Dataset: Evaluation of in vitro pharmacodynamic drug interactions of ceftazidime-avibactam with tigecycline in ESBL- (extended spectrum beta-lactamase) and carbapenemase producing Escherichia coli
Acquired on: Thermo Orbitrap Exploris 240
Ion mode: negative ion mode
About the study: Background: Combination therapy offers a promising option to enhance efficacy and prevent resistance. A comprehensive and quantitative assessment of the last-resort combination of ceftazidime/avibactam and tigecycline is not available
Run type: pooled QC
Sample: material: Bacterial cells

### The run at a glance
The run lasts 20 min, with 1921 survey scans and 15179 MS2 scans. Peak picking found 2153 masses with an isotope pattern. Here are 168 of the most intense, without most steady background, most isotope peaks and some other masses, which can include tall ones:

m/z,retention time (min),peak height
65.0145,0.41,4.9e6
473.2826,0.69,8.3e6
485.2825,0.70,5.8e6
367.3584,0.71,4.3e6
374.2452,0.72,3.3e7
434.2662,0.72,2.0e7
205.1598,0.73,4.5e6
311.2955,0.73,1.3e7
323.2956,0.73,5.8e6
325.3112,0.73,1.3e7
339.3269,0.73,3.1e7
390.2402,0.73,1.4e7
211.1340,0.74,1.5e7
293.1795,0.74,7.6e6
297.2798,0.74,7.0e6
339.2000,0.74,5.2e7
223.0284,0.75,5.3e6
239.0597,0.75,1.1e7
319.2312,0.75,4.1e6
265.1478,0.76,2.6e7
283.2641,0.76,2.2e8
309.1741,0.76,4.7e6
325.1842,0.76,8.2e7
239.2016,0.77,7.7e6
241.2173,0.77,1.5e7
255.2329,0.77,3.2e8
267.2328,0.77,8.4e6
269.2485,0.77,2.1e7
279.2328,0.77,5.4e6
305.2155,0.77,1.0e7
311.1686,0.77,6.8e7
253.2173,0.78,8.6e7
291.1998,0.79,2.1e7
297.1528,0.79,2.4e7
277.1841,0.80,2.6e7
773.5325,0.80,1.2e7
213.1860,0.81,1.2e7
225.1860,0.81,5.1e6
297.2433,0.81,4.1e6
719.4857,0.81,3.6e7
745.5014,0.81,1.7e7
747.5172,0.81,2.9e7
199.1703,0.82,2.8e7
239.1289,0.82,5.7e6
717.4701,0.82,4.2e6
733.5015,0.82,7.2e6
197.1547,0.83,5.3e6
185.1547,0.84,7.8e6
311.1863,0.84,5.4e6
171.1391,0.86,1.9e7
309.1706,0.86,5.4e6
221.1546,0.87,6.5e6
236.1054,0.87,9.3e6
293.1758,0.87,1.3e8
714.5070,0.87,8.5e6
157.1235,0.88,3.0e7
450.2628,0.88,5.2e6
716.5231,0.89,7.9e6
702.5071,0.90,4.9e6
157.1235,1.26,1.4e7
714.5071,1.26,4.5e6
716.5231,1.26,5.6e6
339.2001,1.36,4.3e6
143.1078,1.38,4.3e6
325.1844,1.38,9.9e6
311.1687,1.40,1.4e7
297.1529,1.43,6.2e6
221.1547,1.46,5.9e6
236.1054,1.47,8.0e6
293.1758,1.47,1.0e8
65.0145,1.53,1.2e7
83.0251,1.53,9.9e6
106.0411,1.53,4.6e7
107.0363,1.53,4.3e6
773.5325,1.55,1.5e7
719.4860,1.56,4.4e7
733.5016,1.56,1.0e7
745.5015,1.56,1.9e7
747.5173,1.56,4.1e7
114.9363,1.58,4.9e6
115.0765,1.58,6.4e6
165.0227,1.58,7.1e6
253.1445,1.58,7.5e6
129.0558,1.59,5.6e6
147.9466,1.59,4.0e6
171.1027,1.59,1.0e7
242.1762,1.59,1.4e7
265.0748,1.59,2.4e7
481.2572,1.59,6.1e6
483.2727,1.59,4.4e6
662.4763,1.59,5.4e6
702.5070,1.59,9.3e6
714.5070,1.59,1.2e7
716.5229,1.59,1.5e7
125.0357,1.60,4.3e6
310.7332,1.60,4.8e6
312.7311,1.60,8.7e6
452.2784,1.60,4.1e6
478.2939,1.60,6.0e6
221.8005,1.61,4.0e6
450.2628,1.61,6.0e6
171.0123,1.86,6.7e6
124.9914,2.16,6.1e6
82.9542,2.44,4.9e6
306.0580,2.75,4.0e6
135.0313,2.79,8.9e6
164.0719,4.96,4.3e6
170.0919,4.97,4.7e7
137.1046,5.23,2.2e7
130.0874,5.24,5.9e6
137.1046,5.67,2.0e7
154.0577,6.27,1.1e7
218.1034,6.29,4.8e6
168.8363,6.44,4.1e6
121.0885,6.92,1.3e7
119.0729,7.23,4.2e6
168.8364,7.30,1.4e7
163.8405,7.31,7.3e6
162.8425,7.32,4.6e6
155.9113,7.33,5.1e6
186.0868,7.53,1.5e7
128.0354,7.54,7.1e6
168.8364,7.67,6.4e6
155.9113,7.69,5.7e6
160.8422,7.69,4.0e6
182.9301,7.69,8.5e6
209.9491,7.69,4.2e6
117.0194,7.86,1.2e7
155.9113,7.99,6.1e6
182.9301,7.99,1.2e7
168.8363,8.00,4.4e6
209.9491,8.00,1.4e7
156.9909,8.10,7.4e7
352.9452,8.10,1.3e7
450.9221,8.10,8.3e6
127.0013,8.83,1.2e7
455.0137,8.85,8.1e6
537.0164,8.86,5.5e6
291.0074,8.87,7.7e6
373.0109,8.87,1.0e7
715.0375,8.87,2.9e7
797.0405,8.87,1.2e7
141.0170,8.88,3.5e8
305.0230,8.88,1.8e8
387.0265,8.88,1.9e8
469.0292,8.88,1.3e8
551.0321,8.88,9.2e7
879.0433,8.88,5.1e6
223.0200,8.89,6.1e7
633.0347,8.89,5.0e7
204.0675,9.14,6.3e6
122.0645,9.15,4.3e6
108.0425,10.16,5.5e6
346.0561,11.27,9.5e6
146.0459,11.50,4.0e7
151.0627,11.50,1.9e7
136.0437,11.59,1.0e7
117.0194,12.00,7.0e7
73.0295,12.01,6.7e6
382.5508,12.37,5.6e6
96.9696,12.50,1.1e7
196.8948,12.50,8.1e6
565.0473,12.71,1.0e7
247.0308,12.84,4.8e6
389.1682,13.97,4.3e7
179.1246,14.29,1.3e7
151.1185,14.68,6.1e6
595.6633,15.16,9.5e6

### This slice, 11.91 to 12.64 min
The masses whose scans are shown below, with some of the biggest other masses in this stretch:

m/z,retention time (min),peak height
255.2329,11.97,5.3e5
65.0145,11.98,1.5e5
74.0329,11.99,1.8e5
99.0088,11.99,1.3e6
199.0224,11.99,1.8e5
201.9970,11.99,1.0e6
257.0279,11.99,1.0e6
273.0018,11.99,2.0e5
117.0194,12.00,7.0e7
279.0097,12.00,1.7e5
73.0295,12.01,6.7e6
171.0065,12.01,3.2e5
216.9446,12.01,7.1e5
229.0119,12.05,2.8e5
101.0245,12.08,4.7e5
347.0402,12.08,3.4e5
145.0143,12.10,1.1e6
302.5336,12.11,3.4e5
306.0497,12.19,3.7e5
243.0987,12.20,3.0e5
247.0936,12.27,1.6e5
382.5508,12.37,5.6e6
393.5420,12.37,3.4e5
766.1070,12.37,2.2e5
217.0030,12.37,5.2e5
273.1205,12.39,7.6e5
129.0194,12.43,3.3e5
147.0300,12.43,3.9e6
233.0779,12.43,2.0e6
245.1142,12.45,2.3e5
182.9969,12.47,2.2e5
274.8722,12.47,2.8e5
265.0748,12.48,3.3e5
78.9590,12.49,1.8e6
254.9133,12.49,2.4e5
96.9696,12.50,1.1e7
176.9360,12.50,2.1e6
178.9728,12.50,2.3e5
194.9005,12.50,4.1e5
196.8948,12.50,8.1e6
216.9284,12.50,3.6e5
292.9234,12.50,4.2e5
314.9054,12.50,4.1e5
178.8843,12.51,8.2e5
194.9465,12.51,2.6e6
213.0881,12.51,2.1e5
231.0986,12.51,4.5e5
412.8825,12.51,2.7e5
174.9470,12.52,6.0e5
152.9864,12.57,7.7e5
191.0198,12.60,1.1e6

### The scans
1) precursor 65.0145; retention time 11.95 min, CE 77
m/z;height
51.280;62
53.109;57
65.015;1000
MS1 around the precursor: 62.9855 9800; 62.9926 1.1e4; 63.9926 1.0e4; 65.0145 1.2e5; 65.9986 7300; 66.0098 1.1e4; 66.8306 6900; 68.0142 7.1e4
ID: The ion is C3HN2-. This scan alone may not settle the call.

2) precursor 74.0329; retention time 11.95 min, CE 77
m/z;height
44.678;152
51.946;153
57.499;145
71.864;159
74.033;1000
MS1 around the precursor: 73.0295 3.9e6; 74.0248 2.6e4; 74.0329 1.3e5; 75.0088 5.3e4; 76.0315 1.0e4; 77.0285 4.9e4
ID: Tentative composition C3H5O2-. What was isolated is the M+1 isotope of that ion.

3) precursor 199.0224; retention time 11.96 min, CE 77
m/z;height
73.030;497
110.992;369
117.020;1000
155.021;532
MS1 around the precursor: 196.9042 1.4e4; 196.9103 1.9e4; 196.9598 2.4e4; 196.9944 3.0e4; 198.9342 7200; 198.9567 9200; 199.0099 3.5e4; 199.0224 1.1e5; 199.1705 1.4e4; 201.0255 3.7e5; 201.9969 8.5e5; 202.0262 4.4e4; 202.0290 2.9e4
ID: Tentative composition C6H8NaO6-. Another ion of the same compound would help confirm this. (p = 0.69)

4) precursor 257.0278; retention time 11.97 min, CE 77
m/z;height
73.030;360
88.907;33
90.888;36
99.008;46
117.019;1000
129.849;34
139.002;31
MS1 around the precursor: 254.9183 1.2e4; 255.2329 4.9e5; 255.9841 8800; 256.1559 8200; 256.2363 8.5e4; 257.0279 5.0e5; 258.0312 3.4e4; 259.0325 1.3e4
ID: No confident formula. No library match.

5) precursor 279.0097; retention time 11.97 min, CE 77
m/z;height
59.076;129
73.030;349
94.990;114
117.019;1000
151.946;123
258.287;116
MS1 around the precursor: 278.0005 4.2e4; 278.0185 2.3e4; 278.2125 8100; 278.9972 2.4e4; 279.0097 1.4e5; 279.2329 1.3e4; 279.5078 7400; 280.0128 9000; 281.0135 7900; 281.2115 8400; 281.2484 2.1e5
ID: Ranked ion formulas (unconfirmed): C9H12O6PS-, score 0.33. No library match.

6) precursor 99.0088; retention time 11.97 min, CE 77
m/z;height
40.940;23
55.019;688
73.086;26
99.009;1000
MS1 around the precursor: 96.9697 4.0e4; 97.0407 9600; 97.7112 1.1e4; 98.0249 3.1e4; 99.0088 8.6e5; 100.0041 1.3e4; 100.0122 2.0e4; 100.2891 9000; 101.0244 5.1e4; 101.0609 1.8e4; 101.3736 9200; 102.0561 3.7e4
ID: Ion C4H3O3-, likely [M-H]- of C4H4O3; structure open. (p = 0.96)

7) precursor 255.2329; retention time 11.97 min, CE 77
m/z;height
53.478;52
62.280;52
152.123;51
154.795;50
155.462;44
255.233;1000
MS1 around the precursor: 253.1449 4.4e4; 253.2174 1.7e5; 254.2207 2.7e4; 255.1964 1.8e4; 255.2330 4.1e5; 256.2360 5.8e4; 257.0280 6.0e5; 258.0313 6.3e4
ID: Tentative composition C16H31O2-. This scan alone may not settle the call.

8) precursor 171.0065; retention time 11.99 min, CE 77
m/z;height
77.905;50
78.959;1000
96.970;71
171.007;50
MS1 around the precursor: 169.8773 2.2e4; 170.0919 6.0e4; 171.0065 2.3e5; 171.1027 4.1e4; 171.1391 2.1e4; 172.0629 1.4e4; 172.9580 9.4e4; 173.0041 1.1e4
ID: Ion C3H8O6P-, likely [M-H]- of C3H9O6P; structure open. (p = 0.97).
Possible structures for C3H9O6P [M-H]- (probability): Glycerol 3-phosphate, O=P(O)(O)OCC(O)CO 41% | Glycerol 2-phosphate, O=P(O)(O)OC(CO)CO 13% | 1,1-dihydroxypropan-2-yl dihydrogen phosphate, CC(OP(=O)(O)O)C(O)O 10% | not listed 36%

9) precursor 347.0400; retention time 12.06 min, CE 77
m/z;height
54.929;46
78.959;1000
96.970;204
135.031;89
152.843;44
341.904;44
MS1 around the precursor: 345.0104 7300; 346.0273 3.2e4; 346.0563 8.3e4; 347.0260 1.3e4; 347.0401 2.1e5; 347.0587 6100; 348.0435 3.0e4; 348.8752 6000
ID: [M-H]- of C10H13N4O8P: Inosine-5'-monophosphate, O=c1nc[nH]c2c1ncn2C1OC(COP(=O)(O)O)C(O)C1O. (p = 0.90). Likely class: Purine nucleotides.
Possible structures for C10H13N4O8P [M-H]- (probability): Inosine-5'-monophosphate, O=c1nc[nH]c2c1ncn2C1OC(COP(=O)(O)O)C(O)C1O 90% | not listed 10%

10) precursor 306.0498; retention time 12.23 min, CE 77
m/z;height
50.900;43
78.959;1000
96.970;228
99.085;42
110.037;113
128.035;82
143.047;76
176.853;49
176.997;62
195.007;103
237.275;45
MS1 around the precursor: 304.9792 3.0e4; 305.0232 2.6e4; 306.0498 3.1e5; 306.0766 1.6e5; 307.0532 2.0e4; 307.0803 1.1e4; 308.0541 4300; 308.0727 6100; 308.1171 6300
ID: Level 2: 2'-deoxycytidine 5'-monophosphate | C9H14N3O7P | [M-H]- | Nc1ccn(C2CC(O)C(COP(=O)(O)O)O2)c(=O)n1

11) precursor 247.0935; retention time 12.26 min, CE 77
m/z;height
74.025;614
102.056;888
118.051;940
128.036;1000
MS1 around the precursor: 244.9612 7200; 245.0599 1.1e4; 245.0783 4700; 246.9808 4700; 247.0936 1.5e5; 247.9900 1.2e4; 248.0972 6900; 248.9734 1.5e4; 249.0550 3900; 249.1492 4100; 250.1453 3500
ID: The ion is C9H15N2O6-. (p = 1.00)

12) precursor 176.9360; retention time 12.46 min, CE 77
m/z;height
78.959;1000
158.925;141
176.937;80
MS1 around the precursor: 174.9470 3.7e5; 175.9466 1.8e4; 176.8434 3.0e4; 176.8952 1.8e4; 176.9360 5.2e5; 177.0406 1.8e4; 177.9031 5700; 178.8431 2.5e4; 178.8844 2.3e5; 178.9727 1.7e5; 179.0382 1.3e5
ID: Losses from the precursor: H2O to 158.925, H3PO4 to 78.959. No confident formula. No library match.

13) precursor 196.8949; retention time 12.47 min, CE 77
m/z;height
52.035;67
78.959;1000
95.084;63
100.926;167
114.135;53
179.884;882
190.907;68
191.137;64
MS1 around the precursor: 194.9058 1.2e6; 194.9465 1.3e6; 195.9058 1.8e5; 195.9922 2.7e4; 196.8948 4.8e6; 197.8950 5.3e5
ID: Likely inorganic or metal-containing ion. (p = 0.80)

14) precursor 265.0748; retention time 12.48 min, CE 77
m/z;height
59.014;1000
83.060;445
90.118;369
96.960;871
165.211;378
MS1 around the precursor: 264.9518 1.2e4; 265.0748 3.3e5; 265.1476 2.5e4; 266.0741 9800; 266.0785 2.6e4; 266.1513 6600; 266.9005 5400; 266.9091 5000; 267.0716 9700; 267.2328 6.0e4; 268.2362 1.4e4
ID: Tentative composition C10H17O6S-. (p = 0.71)

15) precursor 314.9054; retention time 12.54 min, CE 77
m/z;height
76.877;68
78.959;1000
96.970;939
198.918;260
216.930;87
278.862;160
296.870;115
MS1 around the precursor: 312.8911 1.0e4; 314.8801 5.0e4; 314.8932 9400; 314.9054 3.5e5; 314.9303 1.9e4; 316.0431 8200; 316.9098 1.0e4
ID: Likely inorganic or metal-containing ion. (p = 0.80)

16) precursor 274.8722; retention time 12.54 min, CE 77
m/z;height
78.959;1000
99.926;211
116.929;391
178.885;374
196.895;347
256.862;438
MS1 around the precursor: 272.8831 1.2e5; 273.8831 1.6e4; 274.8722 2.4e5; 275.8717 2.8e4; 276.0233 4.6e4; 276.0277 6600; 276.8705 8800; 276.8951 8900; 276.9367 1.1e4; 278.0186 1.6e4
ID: Likely inorganic or metal-containing ion. (p = 0.80)

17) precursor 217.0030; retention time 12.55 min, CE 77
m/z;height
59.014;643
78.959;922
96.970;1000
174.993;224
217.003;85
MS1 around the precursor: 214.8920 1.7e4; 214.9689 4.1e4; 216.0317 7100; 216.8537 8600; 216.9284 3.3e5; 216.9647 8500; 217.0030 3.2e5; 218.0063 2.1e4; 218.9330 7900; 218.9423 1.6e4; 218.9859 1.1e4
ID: Likely inorganic or metal-containing ion. This scan alone may not settle the call. (p = 0.78) The spectrum may be mixed.

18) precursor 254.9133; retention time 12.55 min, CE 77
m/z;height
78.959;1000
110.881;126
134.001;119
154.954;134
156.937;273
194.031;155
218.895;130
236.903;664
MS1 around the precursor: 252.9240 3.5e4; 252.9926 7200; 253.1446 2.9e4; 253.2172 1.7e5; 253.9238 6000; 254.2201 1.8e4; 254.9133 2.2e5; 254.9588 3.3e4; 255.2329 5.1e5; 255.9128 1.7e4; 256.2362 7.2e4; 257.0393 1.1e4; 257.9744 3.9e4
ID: Likely inorganic or metal-containing ion. (p = 0.80) The spectrum may be mixed.

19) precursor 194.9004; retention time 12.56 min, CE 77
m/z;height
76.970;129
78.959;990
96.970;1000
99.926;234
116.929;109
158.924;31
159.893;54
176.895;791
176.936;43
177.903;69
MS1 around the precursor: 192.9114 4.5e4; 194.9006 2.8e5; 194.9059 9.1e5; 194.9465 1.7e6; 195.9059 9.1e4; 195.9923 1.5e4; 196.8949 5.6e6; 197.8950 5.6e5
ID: Likely inorganic or metal-containing ion. (p = 0.80) The spectrum may be mixed.

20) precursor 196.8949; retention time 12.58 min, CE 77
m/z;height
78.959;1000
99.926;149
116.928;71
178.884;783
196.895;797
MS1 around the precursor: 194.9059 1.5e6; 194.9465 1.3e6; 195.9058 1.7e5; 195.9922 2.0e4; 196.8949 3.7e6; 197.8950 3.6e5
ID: Likely inorganic or metal-containing ion. (p = 0.80)

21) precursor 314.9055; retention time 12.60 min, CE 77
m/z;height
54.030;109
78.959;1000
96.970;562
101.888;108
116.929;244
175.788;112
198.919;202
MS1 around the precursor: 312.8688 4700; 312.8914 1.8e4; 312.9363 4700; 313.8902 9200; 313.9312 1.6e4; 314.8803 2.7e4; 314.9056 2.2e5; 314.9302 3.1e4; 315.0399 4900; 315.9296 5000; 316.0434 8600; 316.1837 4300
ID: Likely inorganic or metal-containing ion. (p = 0.80)

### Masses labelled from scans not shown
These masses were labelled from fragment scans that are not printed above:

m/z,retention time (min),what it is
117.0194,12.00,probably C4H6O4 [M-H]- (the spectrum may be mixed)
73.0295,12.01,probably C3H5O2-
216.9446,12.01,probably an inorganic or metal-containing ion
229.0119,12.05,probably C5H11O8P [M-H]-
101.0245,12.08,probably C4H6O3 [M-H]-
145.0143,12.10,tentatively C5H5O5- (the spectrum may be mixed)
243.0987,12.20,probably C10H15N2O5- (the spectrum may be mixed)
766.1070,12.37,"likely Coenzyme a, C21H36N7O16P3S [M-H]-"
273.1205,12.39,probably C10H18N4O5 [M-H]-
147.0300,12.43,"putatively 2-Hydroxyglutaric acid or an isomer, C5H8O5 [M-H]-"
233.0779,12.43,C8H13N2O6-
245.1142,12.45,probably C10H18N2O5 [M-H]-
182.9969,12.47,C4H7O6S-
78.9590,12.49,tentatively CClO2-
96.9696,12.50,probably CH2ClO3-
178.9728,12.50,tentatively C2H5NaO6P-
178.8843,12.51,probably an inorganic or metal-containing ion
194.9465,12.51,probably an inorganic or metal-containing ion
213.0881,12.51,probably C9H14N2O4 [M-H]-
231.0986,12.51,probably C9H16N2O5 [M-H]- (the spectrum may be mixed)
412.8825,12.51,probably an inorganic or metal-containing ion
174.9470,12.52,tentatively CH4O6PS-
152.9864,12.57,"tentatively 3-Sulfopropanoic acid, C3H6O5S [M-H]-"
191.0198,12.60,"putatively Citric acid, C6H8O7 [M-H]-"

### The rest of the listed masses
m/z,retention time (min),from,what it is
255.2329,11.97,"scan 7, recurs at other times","tentatively C16H31O2- (perhaps background, or a peak's tail)"
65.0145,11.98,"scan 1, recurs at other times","probably C3HN2- (perhaps background, or a peak's tail)"
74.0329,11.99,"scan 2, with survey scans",probably an isotope peak of 73.0295
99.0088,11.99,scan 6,probably C4H4O3 [M-H]-
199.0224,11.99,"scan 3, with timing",probably [M-H+CH3COONa]- of the molecule that gives 117.0194 (C4H6O4)
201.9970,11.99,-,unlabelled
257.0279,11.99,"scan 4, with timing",probably [2M+Na-2H]- of the molecule that gives 117.0194 (C4H6O4)
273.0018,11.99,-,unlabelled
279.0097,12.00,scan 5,unlabelled
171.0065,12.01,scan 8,probably C3H9O6P [M-H]-
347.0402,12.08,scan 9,"Inosine-5'-monophosphate, C10H13N4O8P [M-H]-"
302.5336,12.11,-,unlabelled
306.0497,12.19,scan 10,"putatively 2'-deoxycytidine 5'-monophosphate, C9H14N3O7P [M-H]-"
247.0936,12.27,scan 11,C9H15N2O6-
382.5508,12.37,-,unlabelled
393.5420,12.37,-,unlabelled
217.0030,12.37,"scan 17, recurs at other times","probably an inorganic or metal-containing ion (perhaps background, or a peak's tail)"
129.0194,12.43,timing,probably [M-H-H2O]- of the molecule that gives 147.0300 (putatively 2-Hydroxyglutaric acid or an isomer)
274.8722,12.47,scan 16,probably an inorganic or metal-containing ion
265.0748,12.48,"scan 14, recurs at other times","tentatively C10H17O6S- (perhaps background, or a peak's tail)"
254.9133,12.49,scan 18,probably an inorganic or metal-containing ion
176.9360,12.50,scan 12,unlabelled
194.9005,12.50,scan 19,probably an inorganic or metal-containing ion
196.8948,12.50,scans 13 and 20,probably an inorganic or metal-containing ion
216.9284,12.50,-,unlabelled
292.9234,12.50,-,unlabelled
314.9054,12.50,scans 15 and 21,probably an inorganic or metal-containing ion

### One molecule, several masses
- At 12.00 min, 3 masses probably come from one molecule, C4H6O4: 117.0194 [M-H]-, 199.0224 [M-H+CH3COONa]- and 257.0279 [2M+Na-2H]-.
- At 12.43 min, 2 masses probably come from one molecule, putatively 2-Hydroxyglutaric acid or an isomer (C5H8O5): 147.0300 [M-H]- and 129.0194 [M-H-H2O]-.